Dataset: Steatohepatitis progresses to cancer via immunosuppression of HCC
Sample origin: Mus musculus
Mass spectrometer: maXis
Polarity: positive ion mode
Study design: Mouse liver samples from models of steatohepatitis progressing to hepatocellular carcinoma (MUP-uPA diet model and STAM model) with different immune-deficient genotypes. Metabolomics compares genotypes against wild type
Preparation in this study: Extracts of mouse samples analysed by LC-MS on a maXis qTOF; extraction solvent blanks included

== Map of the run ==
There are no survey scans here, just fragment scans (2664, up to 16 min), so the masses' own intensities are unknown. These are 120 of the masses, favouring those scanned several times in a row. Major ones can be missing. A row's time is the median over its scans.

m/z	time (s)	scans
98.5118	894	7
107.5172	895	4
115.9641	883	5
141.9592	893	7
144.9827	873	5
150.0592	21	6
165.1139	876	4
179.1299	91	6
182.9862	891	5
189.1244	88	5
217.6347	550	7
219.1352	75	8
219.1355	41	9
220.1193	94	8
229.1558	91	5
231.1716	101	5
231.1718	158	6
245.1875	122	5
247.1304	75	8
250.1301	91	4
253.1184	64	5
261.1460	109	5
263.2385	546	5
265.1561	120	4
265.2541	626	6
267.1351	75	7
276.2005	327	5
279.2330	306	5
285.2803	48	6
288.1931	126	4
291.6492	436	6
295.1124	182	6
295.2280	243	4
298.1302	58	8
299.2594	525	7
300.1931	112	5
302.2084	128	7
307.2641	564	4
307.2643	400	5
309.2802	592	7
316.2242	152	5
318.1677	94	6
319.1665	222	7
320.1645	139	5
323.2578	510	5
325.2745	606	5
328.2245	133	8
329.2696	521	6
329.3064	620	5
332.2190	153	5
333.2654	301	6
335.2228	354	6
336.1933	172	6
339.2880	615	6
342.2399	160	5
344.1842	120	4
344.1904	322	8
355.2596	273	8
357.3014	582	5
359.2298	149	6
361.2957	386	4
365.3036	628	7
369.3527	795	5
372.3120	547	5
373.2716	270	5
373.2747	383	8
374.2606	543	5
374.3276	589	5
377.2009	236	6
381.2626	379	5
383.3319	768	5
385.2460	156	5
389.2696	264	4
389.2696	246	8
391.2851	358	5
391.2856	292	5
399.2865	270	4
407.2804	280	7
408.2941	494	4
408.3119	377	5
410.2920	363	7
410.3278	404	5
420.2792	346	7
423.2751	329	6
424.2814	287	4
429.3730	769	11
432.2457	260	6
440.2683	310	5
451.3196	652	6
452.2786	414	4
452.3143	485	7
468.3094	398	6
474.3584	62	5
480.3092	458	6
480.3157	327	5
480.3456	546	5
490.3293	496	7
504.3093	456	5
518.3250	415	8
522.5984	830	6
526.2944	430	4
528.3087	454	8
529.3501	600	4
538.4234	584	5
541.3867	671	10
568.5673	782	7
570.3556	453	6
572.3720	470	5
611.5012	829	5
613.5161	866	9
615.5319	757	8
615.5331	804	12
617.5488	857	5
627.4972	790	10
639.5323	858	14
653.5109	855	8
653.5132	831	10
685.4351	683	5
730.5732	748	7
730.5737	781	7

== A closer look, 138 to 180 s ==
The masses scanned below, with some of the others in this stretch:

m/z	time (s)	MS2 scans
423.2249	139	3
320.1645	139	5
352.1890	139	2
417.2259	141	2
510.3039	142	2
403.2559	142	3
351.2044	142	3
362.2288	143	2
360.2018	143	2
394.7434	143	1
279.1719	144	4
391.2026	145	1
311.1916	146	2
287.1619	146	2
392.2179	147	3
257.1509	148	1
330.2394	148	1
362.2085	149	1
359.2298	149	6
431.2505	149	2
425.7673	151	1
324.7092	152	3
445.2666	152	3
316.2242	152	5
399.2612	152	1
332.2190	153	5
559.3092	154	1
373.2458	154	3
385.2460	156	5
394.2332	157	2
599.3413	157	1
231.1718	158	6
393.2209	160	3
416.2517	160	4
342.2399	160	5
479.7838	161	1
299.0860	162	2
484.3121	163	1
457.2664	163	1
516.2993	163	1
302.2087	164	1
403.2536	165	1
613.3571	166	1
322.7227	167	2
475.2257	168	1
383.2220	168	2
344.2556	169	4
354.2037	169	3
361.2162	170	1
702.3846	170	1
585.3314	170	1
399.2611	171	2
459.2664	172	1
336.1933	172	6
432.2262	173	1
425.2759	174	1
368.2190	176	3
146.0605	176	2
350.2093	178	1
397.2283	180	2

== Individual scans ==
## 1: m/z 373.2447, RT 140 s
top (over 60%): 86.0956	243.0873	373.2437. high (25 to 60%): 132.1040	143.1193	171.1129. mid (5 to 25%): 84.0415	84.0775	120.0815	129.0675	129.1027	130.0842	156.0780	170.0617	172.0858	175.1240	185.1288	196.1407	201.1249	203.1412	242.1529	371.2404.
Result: Tentative composition C17H33N4O5+. This scan alone may not settle the call. Confidence 0.62.
Structure candidates for C17H32N4O5 [M+H]+, most likely first:
  Leu-Gln-Leu, CC(C)CC(N)C(=O)NC(CCC(N)=O)C(=O)NC(CC(C)C)C(=O)O (0.05)
  Gln-Ile-Leu, CCC(C)C(NC(=O)C(N)CCC(N)=O)C(=O)NC(CC(C)C)C(=O)O (0.03)
  CCC(C)C(NC(=O)C(NC(=O)C(CCN)NC=O)C(C)CC)C(=O)O (in silico) (0.03)
  not listed (0.89)
Annotated peaks:
  373.2437: precursor
  203.1412: C9H19N2O3+
  201.1249: C9H17N2O3+
  185.1288: C9H17N2O2+
  175.1240: C11H15N2+
  172.0858: C10H10N3+
  171.1129: C8H15N2O2+
  170.0617: C11H8NO+
  156.0780: C6H10N3O2+
  143.1193: C7H15N2O+
  129.1027: C6H13N2O+
  129.0675: C5H9N2O2+
  120.0815: C8H10N+
  86.0956: C5H12N+

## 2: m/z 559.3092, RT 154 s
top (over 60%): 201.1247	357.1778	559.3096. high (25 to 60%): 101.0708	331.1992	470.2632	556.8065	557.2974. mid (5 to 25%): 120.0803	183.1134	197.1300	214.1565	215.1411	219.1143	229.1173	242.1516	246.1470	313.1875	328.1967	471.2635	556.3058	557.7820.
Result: Likely formula C24H42N6O9 ([M+H]+, ion C24H43N6O9+). Confidence 0.78.
Annotated peaks:
  559.3096: precursor
  470.2632: C21H36N5O7+ loss of C3H7NO2
  357.1778: C15H25N4O6+
  331.1992: C14H27N4O5+
  242.1516: C11H20N3O3+
  219.1143: C12H15N2O2+
  215.1411: C10H19N2O3+
  214.1565: C10H20N3O2+
  201.1247: C9H17N2O3+
  197.1300: C10H17N2O2+
  183.1134: C9H15N2O2+
  120.0803: C8H10N+
  101.0708: C4H9N2O+

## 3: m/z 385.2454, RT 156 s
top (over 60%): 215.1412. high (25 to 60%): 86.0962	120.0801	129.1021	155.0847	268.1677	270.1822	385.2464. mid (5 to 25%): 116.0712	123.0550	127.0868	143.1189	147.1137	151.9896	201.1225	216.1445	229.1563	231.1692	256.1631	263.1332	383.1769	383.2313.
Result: Likely formula C18H32N4O5 ([M+H]+, ion C18H33N4O5+). Confidence 0.93.
Annotated peaks:
  385.2464: precursor
  270.1822: C13H24N3O3+
  231.1692: C11H23N2O3+
  229.1563: C11H21N2O3+
  215.1412: C10H19N2O3+
  201.1225: C9H17N2O3+
  155.0847: C12H11+
  147.1137: C6H15N2O2+
  143.1189: C7H15N2O+
  129.1021: C6H13N2O+
  127.0868: C6H11N2O+
  123.0550: C6H7N2O+
  120.0801: C8H10N+
  116.0712: C5H10NO2+
  86.0962: C5H12N+

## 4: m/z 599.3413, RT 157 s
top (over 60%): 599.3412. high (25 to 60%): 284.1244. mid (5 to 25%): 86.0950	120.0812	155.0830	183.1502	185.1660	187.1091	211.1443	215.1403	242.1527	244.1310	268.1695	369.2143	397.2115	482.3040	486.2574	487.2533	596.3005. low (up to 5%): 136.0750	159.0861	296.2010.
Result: Likely formula C27H46N6O9 ([M+H]+, ion C27H47N6O9+). Confidence 0.91. Class: Polypeptides. This scan alone may not settle the call.
Annotated peaks:
  599.3412: precursor
  397.2115: C18H29N4O6+
  296.2010: C20H26NO+
  284.1244: C12H18N3O5+
  268.1695: C18H22NO+
  244.1310: C10H18N3O4+
  215.1403: C10H19N2O3+
  211.1443: C11H19N2O2+
  187.1091: C8H15N2O3+
  185.1660: C10H21N2O+
  183.1502: C10H19N2O+
  155.0830: C7H11N2O2+
  120.0812: C8H10N+

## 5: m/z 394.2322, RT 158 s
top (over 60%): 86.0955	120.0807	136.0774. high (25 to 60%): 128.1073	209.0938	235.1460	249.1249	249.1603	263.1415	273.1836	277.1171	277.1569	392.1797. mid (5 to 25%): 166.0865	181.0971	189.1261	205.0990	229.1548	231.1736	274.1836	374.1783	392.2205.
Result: [M+H]+ of C20H31N3O5; a weak lead is Tyr-Val-Ile, CCC(C)C(NC(=O)C(NC(=O)C(N)Cc1ccc(O)cc1)C(C)C)C(=O)O or something close to it. Confidence 0.50.
Annotated peaks:
  277.1569: C15H21N2O3+
  277.1171: C14H17N2O4+
  249.1603: C14H21N2O2+
  249.1249: C13H17N2O3+
  235.1460: C13H19N2O2+
  229.1548: C11H21N2O3+
  209.0938: C10H13N2O3+
  205.0990: C11H13N2O2+
  181.0971: C9H13N2O2+
  166.0865: C9H12NO2+
  136.0774: C8H10NO+
  128.1073: C7H14NO+
  120.0807: C8H10N+
  86.0955: C5H12N+

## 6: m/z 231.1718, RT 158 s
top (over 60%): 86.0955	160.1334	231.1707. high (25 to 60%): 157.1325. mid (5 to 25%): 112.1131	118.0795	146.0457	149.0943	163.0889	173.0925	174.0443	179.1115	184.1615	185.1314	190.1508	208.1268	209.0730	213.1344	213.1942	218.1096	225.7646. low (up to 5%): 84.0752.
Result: Likely formula C11H22N2O3 ([M+H]+, ion C11H23N2O3+). This scan alone may not settle the call. Confidence 0.85.
Structure candidates for C11H22N2O3 [M+H]+, most likely first:
  ethyl 2-[[(2S)-2-aminopropanoyl]amino]-3-methylpentanoate, CCOC(=O)C(NC(=O)C(C)N)C(C)CC (0.13)
  not listed (0.87)
Annotated peaks:
  231.1707: precursor
  173.0925: C7H13N2O3+ loss of C4H10
  160.1334: C8H18NO2+ loss of C3H5NO
  112.1131: C7H14N+
  86.0955: C5H12N+

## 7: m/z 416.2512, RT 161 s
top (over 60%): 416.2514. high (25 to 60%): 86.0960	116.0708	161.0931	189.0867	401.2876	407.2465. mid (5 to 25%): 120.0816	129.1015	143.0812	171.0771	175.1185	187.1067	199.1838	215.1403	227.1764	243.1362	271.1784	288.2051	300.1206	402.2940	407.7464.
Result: Tentative composition C18H34N5O6+. This spectrum alone may not be enough to confirm it. Confidence 0.57.
Annotated peaks:
  416.2514: precursor
  300.1206: C12H18N3O6+
  288.2051: C12H26N5O3+
  271.1784: C12H23N4O3+
  243.1362: C11H19N2O4+
  227.1764: C12H23N2O2+
  215.1403: C10H19N2O3+
  189.0867: C7H13N2O4+
  175.1185: C6H15N4O2+
  171.0771: C7H11N2O3+
  161.0931: C6H13N2O3+
  143.0812: C6H11N2O2+
  120.0816: C8H10N+
  116.0708: C5H10NO2+
  86.0960: C5H12N+

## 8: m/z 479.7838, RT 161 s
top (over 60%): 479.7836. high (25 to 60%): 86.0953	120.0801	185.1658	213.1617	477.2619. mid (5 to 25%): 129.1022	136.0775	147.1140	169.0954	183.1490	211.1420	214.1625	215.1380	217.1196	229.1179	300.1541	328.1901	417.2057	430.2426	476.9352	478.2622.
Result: Small ions: 86.0953 C5H12N+. Often a marker: 86.0953 (leucine or isoleucine immonium); isomers are possible.

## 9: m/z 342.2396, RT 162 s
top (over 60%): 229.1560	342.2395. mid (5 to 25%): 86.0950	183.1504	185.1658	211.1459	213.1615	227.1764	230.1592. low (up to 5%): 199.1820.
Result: [M+H]+ of C17H31N3O4: diprotin A, CCC(C)C(N)C(=O)N1CCCC1C(=O)NC(C(=O)O)C(C)CC, or an isomer much like it. Confidence 0.95. Class: Carboxylic acids and derivatives.
Structure candidates for C17H31N3O4 [M+H]+, most likely first:
  diprotin A, CCC(C)C(N)C(=O)N1CCCC1C(=O)NC(C(=O)O)C(C)CC (0.19)
  Leu-Pro-Ile, CCC(C)C(NC(=O)C1CCCN1C(=O)C(N)CC(C)C)C(=O)O (0.07)
  Ile-Pro-Leu, CCC(C)C(N)C(=O)N1CCCC1C(=O)NC(CC(C)C)C(=O)O (0.06)
  Leu-Pro-Leu, CC(C)CC(N)C(=O)N1CCCC1C(=O)NC(CC(C)C)C(=O)O (0.05)
  not listed (0.63)
Annotated peaks:
  342.2395: precursor
  229.1560: C11H21N2O3+
  227.1764: C12H23N2O2+
  213.1615: C11H21N2O2+
  211.1459: C11H19N2O2+
  199.1820: C11H23N2O+
  185.1658: C10H21N2O+
  183.1504: C10H19N2O+

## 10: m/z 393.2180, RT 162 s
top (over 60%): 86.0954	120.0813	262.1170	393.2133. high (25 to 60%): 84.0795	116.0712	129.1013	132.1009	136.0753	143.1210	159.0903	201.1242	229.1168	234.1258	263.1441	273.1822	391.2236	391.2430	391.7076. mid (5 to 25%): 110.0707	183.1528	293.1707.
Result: Tentative composition C19H29N4O5+. This scan alone may not settle the call. Confidence 0.77.
Structure candidates for C19H28N4O5 [M+H]+, most likely first:
  Leu-Asn-Phe, CC(C)CC(N)C(=O)NC(CC(N)=O)C(=O)NC(Cc1ccccc1)C(=O)O (0.04)
  Gln-Val-Phe, CC(C)C(NC(=O)C(N)CCC(N)=O)C(=O)NC(Cc1ccccc1)C(=O)O (0.04)
  Asn-Leu-Phe, CC(C)CC(NC(=O)C(N)CC(N)=O)C(=O)NC(Cc1ccccc1)C(=O)O (0.04)
  Asn-Ile-Phe, CCC(C)C(NC(=O)C(N)CC(N)=O)C(=O)NC(Cc1ccccc1)C(=O)O (0.03)
  Ile-Asn-Phe, CCC(C)C(N)C(=O)NC(CC(N)=O)C(=O)NC(Cc1ccccc1)C(=O)O (0.03)
  not listed (0.82)
Annotated peaks:
  393.2133: precursor
  273.1822: C13H25N2O4+
  262.1170: C13H16N3O3+
  229.1168: C10H17N2O4+
  201.1242: C9H17N2O3+
  136.0753: C8H10NO+
  129.1013: C6H13N2O+
  120.0813: C8H10N+
  116.0712: C5H10NO2+
  110.0707: C5H8N3+
  86.0954: C5H12N+

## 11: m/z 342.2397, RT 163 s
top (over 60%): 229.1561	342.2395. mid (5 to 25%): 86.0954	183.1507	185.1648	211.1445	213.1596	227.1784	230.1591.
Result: [M+H]+ of C17H31N3O4; a weak lead is diprotin A, CCC(C)C(N)C(=O)N1CCCC1C(=O)NC(C(=O)O)C(C)CC or something close to it. Confidence 0.62. Class: Carboxylic acids and derivatives.
Structure candidates for C17H31N3O4 [M+H]+, most likely first:
  diprotin A, CCC(C)C(N)C(=O)N1CCCC1C(=O)NC(C(=O)O)C(C)CC (0.16)
  not listed (0.84)
Annotated peaks:
  342.2395: precursor
  229.1561: C11H21N2O3+
  213.1596: C11H21N2O2+
  211.1445: C11H19N2O2+
  185.1648: C10H21N2O+
  183.1507: C10H19N2O+
  86.0954: C5H12N+

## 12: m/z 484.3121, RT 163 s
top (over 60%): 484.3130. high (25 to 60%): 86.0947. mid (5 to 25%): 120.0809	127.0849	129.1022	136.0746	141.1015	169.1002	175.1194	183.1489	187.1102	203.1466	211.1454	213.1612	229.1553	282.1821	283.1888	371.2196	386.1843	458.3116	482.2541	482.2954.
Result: Likely formula C23H41N5O6 ([M+H]+, ion C23H42N5O6+). Confidence 0.87. Class: Polypeptides. This scan alone may not settle the call.
Annotated peaks:
  484.3130: precursor
  371.2196: C18H31N2O6+
  282.1821: C14H24N3O3+
  229.1553: C11H21N2O3+
  213.1612: C11H21N2O2+
  211.1454: C11H19N2O2+
  183.1489: C10H19N2O+
  175.1194: C6H15N4O2+
  169.1002: C13H13+
  129.1022: C6H13N2O+
  120.0809: C8H10N+

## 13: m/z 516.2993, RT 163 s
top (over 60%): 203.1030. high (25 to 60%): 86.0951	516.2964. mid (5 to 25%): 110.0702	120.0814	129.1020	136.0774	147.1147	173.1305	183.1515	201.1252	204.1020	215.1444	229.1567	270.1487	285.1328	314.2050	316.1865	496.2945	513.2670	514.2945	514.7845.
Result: Likely formula C23H41N5O8 ([M+H]+, ion C23H42N5O8+). Confidence 0.93. Class: Polypeptides.
Annotated peaks:
  316.1865: C14H26N3O5+
  314.2050: C10H28N5O6+
  285.1328: C14H21O6+
  270.1487: C17H20NO2+
  229.1567: C11H21N2O3+
  215.1444: C15H19O+
  204.1020: C12H14NO2+
  203.1030: C8H15N2O4+
  201.1252: C9H17N2O3+
  173.1305: C8H17N2O2+
  136.0774: C8H10NO+
  129.1020: C6H13N2O+
  120.0814: C8H10N+
  110.0702: C5H8N3+

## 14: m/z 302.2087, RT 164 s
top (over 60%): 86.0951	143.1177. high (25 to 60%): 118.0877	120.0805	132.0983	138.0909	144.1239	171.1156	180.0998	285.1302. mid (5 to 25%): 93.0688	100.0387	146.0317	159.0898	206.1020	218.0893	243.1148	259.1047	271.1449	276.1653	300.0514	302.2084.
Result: Tentative composition C14H28N3O4+.

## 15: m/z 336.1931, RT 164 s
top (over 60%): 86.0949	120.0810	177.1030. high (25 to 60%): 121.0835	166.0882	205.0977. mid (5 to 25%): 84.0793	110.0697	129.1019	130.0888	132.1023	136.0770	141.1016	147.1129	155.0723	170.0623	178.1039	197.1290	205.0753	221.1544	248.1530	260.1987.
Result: Likely formula C17H25N3O4 ([M+H]+, ion C17H26N3O4+). Confidence 0.93.
Structure candidates for C17H25N3O4 [M+H]+, most likely first:
  Gly-Phe-Leu, CC(C)CC(NC(=O)C(Cc1ccccc1)NC(=O)CN)C(=O)O (0.19)
  Gly-Phe-Ile, CCC(C)C(NC(=O)C(Cc1ccccc1)NC(=O)CN)C(=O)O (0.09)
  not listed (0.72)
Annotated peaks:
  221.1544: C14H21O2+
  205.0977: C11H13N2O2+
  205.0753: C14H9N2+
  197.1290: C10H17N2O2+
  177.1030: C10H13N2O+
  166.0882: C9H12NO2+
  147.1129: C6H15N2O2+
  141.1016: C7H13N2O+
  136.0770: C8H10NO+
  132.1023: C6H14NO2+
  129.1019: C6H13N2O+
  120.0810: C8H10N+

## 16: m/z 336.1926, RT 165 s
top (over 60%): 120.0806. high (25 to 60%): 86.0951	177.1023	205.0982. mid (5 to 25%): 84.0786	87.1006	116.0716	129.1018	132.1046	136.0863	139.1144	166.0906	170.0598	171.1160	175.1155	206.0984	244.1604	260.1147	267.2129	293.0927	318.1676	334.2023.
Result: Tentative composition C17H26N3O4+. Confidence 0.64.
Structure candidates for C17H25N3O4 [M+H]+, most likely first:
  Leu-Gly-Phe, CC(C)CC(N)C(=O)NCC(=O)NC(Cc1ccccc1)C(=O)O (0.14)
  Phe-Gly-Leu, CC(C)CC(NC(=O)CNC(=O)C(N)Cc1ccccc1)C(=O)O (0.12)
  Ile-Gly-Phe, CCC(C)C(N)C(=O)NCC(=O)NC(Cc1ccccc1)C(=O)O (0.07)
  Gly-Leu-Phe, CC(C)CC(NC(=O)CN)C(=O)NC(Cc1ccccc1)C(=O)O (0.06)
  Phe-Gly-Ile, CCC(C)C(NC(=O)CNC(=O)C(N)Cc1ccccc1)C(=O)O (0.05)
  not listed (0.56)
Annotated peaks:
  206.0984: C15H12N+
  205.0982: C11H13N2O2+
  177.1023: C10H13N2O+
  171.1160: C13H15+
  170.0598: C11H8NO+
  136.0863: C7H10N3+
  129.1018: C6H13N2O+
  120.0806: C8H10N+
  116.0716: C5H10NO2+

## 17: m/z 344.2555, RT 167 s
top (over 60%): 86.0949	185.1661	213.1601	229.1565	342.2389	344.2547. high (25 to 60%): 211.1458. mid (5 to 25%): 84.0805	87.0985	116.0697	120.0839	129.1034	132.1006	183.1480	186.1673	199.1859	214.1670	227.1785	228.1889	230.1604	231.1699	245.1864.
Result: Likely formula C17H33N3O4 ([M+H]+, ion C17H34N3O4+). Confidence 0.99.
Annotated peaks:
  344.2547: precursor
  245.1864: C12H25N2O3+ loss of C5H9NO
  231.1699: C11H23N2O3+
  229.1565: C11H21N2O3+
  213.1601: C11H21N2O2+
  211.1458: C11H19N2O2+
  185.1661: C10H21N2O+
  129.1034: C6H13N2O+
  116.0697: C5H10NO2+
  84.0805: C5H10N+

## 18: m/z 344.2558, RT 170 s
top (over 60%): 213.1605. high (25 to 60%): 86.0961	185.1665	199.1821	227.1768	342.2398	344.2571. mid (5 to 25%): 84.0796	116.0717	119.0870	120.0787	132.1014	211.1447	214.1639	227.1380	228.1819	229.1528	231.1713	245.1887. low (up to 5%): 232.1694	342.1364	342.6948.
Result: [M+H]+ of C17H33N3O4; a weak lead is Ile-Val-Leu, CCC(C)C(N)C(=O)NC(C(=O)NC(CC(C)C)C(=O)O)C(C)C or something close to it. Confidence 0.50. Class: Polypeptides.
Annotated peaks:
  344.2571: precursor
  232.1694: C15H22NO+
  231.1713: C11H23N2O3+
  227.1768: C12H23N2O2+
  227.1380: C11H19N2O3+
  213.1605: C11H21N2O2+
  211.1447: C11H19N2O2+
  199.1821: C11H23N2O+
  185.1665: C10H21N2O+
  132.1014: C6H14NO2+
  119.0870: C9H11+
  116.0717: C5H10NO2+
  86.0961: C5H12N+
  84.0796: C5H10N+

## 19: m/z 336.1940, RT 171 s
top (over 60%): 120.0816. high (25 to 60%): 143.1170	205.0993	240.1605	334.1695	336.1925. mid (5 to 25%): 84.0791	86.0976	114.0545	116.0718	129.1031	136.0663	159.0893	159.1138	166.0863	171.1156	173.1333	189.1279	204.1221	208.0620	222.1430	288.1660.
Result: Likely formula C17H25N3O4 ([M+H]+, ion C17H26N3O4+). This scan alone may not settle the call. Confidence 0.81.
Annotated peaks:
  336.1925: precursor
  240.1605: C13H22NO3+ loss of C4H4N2O
  208.0620: C10H10NO4+
  205.0993: C11H13N2O2+
  204.1221: C9H18NO4+
  189.1279: C13H17O+
  173.1333: C13H17+
  166.0863: C9H12NO2+
  159.1138: C7H15N2O2+
  143.1170: C7H15N2O+
  129.1031: C6H13N2O+
  120.0816: C8H10N+
  116.0718: C5H10NO2+
  114.0545: C5H8NO2+
  86.0976: C5H12N+

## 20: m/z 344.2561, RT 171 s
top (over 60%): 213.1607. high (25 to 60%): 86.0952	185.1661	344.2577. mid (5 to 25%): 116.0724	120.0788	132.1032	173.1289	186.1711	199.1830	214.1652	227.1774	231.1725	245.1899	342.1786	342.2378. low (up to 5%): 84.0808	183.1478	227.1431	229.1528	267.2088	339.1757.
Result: [M+H]+ of C17H33N3O4; a weak lead is Ile-Val-Leu, CCC(C)C(N)C(=O)NC(C(=O)NC(CC(C)C)C(=O)O)C(C)C or something close to it. Confidence 0.50. Class: Polypeptides.
Annotated peaks:
  344.2577: precursor
  267.2088: C15H27N2O2+ loss of C2H7NO2
  231.1725: C11H23N2O3+
  227.1774: C12H23N2O2+
  213.1607: C11H21N2O2+
  185.1661: C10H21N2O+
  173.1289: C8H17N2O2+
  132.1032: C6H14NO2+
  116.0724: C5H10NO2+
  86.0952: C5H12N+
  84.0808: C5H10N+

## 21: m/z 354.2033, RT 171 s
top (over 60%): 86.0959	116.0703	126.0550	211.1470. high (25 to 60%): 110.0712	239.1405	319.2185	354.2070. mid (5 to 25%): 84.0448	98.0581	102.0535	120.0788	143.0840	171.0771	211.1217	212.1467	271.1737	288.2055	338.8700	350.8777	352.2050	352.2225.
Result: Tentative composition C17H28N3O5+. Confidence 0.51.
Annotated peaks:
  239.1405: C12H19N2O3+
  211.1470: C16H19+
  171.0771: C7H11N2O3+
  126.0550: C6H8NO2+
  116.0703: C5H10NO2+
  110.0712: C5H8N3+
  86.0959: C5H12N+
  84.0448: C4H6NO+

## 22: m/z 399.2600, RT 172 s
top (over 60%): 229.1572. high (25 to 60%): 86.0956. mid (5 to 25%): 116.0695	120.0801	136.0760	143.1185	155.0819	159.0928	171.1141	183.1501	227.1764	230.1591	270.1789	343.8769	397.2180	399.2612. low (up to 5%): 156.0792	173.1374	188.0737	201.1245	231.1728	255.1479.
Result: Likely formula C19H34N4O5 ([M+H]+, ion C19H35N4O5+). Confidence 0.90.
Annotated peaks:
  399.2612: precursor
  231.1728: C11H23N2O3+
  229.1572: C11H21N2O3+
  227.1764: C12H23N2O2+
  201.1245: C9H17N2O3+
  183.1501: C10H19N2O+
  171.1141: C8H15N2O2+
  159.0928: C10H11N2+
  155.0819: C7H11N2O2+
  143.1185: C7H15N2O+
  136.0760: C8H10NO+
  120.0801: C8H10N+
  86.0956: C5H12N+

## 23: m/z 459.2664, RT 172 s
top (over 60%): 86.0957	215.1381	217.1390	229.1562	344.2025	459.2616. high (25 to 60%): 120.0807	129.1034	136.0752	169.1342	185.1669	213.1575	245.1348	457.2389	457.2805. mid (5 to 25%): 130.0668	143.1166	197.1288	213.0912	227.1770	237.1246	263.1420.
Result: Likely formula C21H38N4O5S ([M+H]+, ion C21H39N4O5S+). Confidence 0.93.
Annotated peaks:
  459.2616: precursor
  344.2025: C16H30N3O3S+
  237.1246: C12H17N2O3+
  229.1562: C11H21N2O3+
  227.1770: C12H23N2O2+
  217.1390: C10H21N2OS+
  215.1381: C10H19N2O3+
  197.1288: C10H17N2O2+
  185.1669: C10H21N2O+
  169.1342: C9H17N2O+
  136.0752: C8H10NO+
  130.0668: C9H8N+
  129.1034: C6H13N2O+
  120.0807: C8H10N+
  86.0957: C5H12N+

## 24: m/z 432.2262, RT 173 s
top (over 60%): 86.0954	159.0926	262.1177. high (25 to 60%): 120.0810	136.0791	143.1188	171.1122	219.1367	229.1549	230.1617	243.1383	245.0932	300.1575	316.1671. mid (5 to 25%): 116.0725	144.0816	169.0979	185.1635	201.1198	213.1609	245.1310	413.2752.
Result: Small ions: 144.0816 C10H10N+, 120.0810 C8H10N+, 86.0954 C5H12N+. Often a marker: 120.0810 (phenylalanine immonium), 86.0954 (leucine or isoleucine immonium); isomers are possible.

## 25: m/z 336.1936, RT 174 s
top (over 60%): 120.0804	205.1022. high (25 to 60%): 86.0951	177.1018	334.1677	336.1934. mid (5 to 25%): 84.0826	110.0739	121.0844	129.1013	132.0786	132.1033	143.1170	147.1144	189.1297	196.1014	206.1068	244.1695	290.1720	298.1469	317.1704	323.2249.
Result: Likely formula C17H25N3O4 ([M+H]+, ion C17H26N3O4+). Confidence 0.94.
Structure candidates for C17H25N3O4 [M+H]+, most likely first:
  Gly-Phe-Leu, CC(C)CC(NC(=O)C(Cc1ccccc1)NC(=O)CN)C(=O)O (0.19)
  Gly-Phe-Ile, CCC(C)C(NC(=O)C(Cc1ccccc1)NC(=O)CN)C(=O)O (0.09)
  not listed (0.72)
Annotated peaks:
  336.1934: precursor
  244.1695: C16H22NO+ loss of CH4N2O3
  205.1022: C16H13+
  177.1018: C10H13N2O+
  147.1144: C6H15N2O2+
  143.1170: C7H15N2O+
  132.1033: C6H14NO2+
  129.1013: C6H13N2O+
  120.0804: C8H10N+

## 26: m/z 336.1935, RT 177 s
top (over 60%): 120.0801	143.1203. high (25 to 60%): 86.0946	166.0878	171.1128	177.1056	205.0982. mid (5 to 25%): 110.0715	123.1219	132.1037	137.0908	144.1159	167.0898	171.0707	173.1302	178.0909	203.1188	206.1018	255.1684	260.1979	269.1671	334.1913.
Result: Tentative composition C17H26N3O4+. Confidence 0.58.
Structure candidates for C17H25N3O4 [M+H]+, most likely first:
  Gly-Leu-Phe, CC(C)CC(NC(=O)CN)C(=O)NC(Cc1ccccc1)C(=O)O (0.26)
  Leu-Gly-Phe, CC(C)CC(N)C(=O)NCC(=O)NC(Cc1ccccc1)C(=O)O (0.09)
  Ile-Gly-Phe, CCC(C)C(N)C(=O)NCC(=O)NC(Cc1ccccc1)C(=O)O (0.05)
  Phe-Gly-Leu, CC(C)CC(NC(=O)CNC(=O)C(N)Cc1ccccc1)C(=O)O (0.04)
  not listed (0.56)
Annotated peaks:
  205.0982: C11H13N2O2+
  203.1188: C12H15N2O+
  173.1302: C8H17N2O2+
  171.1128: C8H15N2O2+
  166.0878: C9H12NO2+
  132.1037: C6H14NO2+
  120.0801: C8H10N+
  110.0715: C5H8N3+

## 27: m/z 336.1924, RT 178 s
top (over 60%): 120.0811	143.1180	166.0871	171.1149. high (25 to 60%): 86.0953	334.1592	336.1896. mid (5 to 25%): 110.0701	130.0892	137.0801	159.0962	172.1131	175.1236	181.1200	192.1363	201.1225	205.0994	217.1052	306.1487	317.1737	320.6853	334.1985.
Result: Likely formula C17H25N3O4 ([M+H]+, ion C17H26N3O4+). Confidence 0.79.
Structure candidates for C17H25N3O4 [M+H]+, most likely first:
  Gly-Leu-Phe, CC(C)CC(NC(=O)CN)C(=O)NC(Cc1ccccc1)C(=O)O (0.31)
  Leu-Gly-Phe, CC(C)CC(N)C(=O)NCC(=O)NC(Cc1ccccc1)C(=O)O (0.12)
  Gly-Ile-Phe, CCC(C)C(NC(=O)CN)C(=O)NC(Cc1ccccc1)C(=O)O (0.06)
  Ile-Gly-Phe, CCC(C)C(N)C(=O)NCC(=O)NC(Cc1ccccc1)C(=O)O (0.03)
  not listed (0.48)
Annotated peaks:
  336.1896: precursor
  205.0994: C11H13N2O2+
  201.1225: C9H17N2O3+
  181.1200: C6H17N2O4+
  175.1236: C11H15N2+
  172.1131: C12H14N+
  166.0871: C9H12NO2+
  143.1180: C7H15N2O+
  120.0811: C8H10N+
  86.0953: C5H12N+

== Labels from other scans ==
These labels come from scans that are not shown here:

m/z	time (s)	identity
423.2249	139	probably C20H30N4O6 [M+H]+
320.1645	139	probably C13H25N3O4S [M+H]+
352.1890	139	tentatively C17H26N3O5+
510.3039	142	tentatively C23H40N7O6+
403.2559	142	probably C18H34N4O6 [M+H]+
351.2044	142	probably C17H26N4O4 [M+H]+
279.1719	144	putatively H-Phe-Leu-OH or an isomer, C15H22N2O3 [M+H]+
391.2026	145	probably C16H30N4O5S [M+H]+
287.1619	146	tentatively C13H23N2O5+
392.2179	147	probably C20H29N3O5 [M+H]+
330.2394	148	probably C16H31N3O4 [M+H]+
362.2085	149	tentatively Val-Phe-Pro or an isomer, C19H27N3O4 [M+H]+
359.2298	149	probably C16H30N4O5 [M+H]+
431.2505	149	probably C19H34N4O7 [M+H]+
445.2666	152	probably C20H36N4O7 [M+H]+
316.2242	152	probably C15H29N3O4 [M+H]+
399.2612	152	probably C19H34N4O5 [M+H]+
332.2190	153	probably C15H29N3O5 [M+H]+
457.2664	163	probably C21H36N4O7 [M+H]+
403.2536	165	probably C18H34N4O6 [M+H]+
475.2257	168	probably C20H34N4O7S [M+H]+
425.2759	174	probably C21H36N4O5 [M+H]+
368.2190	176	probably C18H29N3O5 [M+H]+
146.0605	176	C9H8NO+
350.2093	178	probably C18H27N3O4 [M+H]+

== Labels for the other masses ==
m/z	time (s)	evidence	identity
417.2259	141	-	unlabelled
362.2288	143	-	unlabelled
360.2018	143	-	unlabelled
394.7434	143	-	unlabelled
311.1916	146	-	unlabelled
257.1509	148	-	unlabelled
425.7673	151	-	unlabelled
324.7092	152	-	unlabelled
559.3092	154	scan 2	probably C24H42N6O9 [M+H]+
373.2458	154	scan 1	tentatively C17H33N4O5+
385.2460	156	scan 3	probably C18H32N4O5 [M+H]+
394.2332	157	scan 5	tentatively Tyr-Val-Ile or an isomer, C20H31N3O5 [M+H]+
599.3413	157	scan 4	probably C27H46N6O9 [M+H]+
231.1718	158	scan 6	probably C11H22N2O3 [M+H]+
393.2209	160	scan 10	tentatively C19H29N4O5+
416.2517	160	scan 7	tentatively C18H34N5O6+
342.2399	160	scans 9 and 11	diprotin A or an isomer, C17H31N3O4 [M+H]+
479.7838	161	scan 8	unlabelled
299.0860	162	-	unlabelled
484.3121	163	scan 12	probably C23H41N5O6 [M+H]+
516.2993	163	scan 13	probably C23H41N5O8 [M+H]+
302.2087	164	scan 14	tentatively C14H28N3O4+
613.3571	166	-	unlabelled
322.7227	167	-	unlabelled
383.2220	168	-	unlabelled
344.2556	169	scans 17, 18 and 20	tentatively Ile-Val-Leu or an isomer, C17H33N3O4 [M+H]+
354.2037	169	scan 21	tentatively C17H28N3O5+
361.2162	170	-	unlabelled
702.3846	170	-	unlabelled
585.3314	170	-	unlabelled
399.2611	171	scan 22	probably C19H34N4O5 [M+H]+
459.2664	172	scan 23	probably C21H38N4O5S [M+H]+
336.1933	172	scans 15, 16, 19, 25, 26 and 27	probably C17H25N3O4 [M+H]+
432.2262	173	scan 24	unlabelled
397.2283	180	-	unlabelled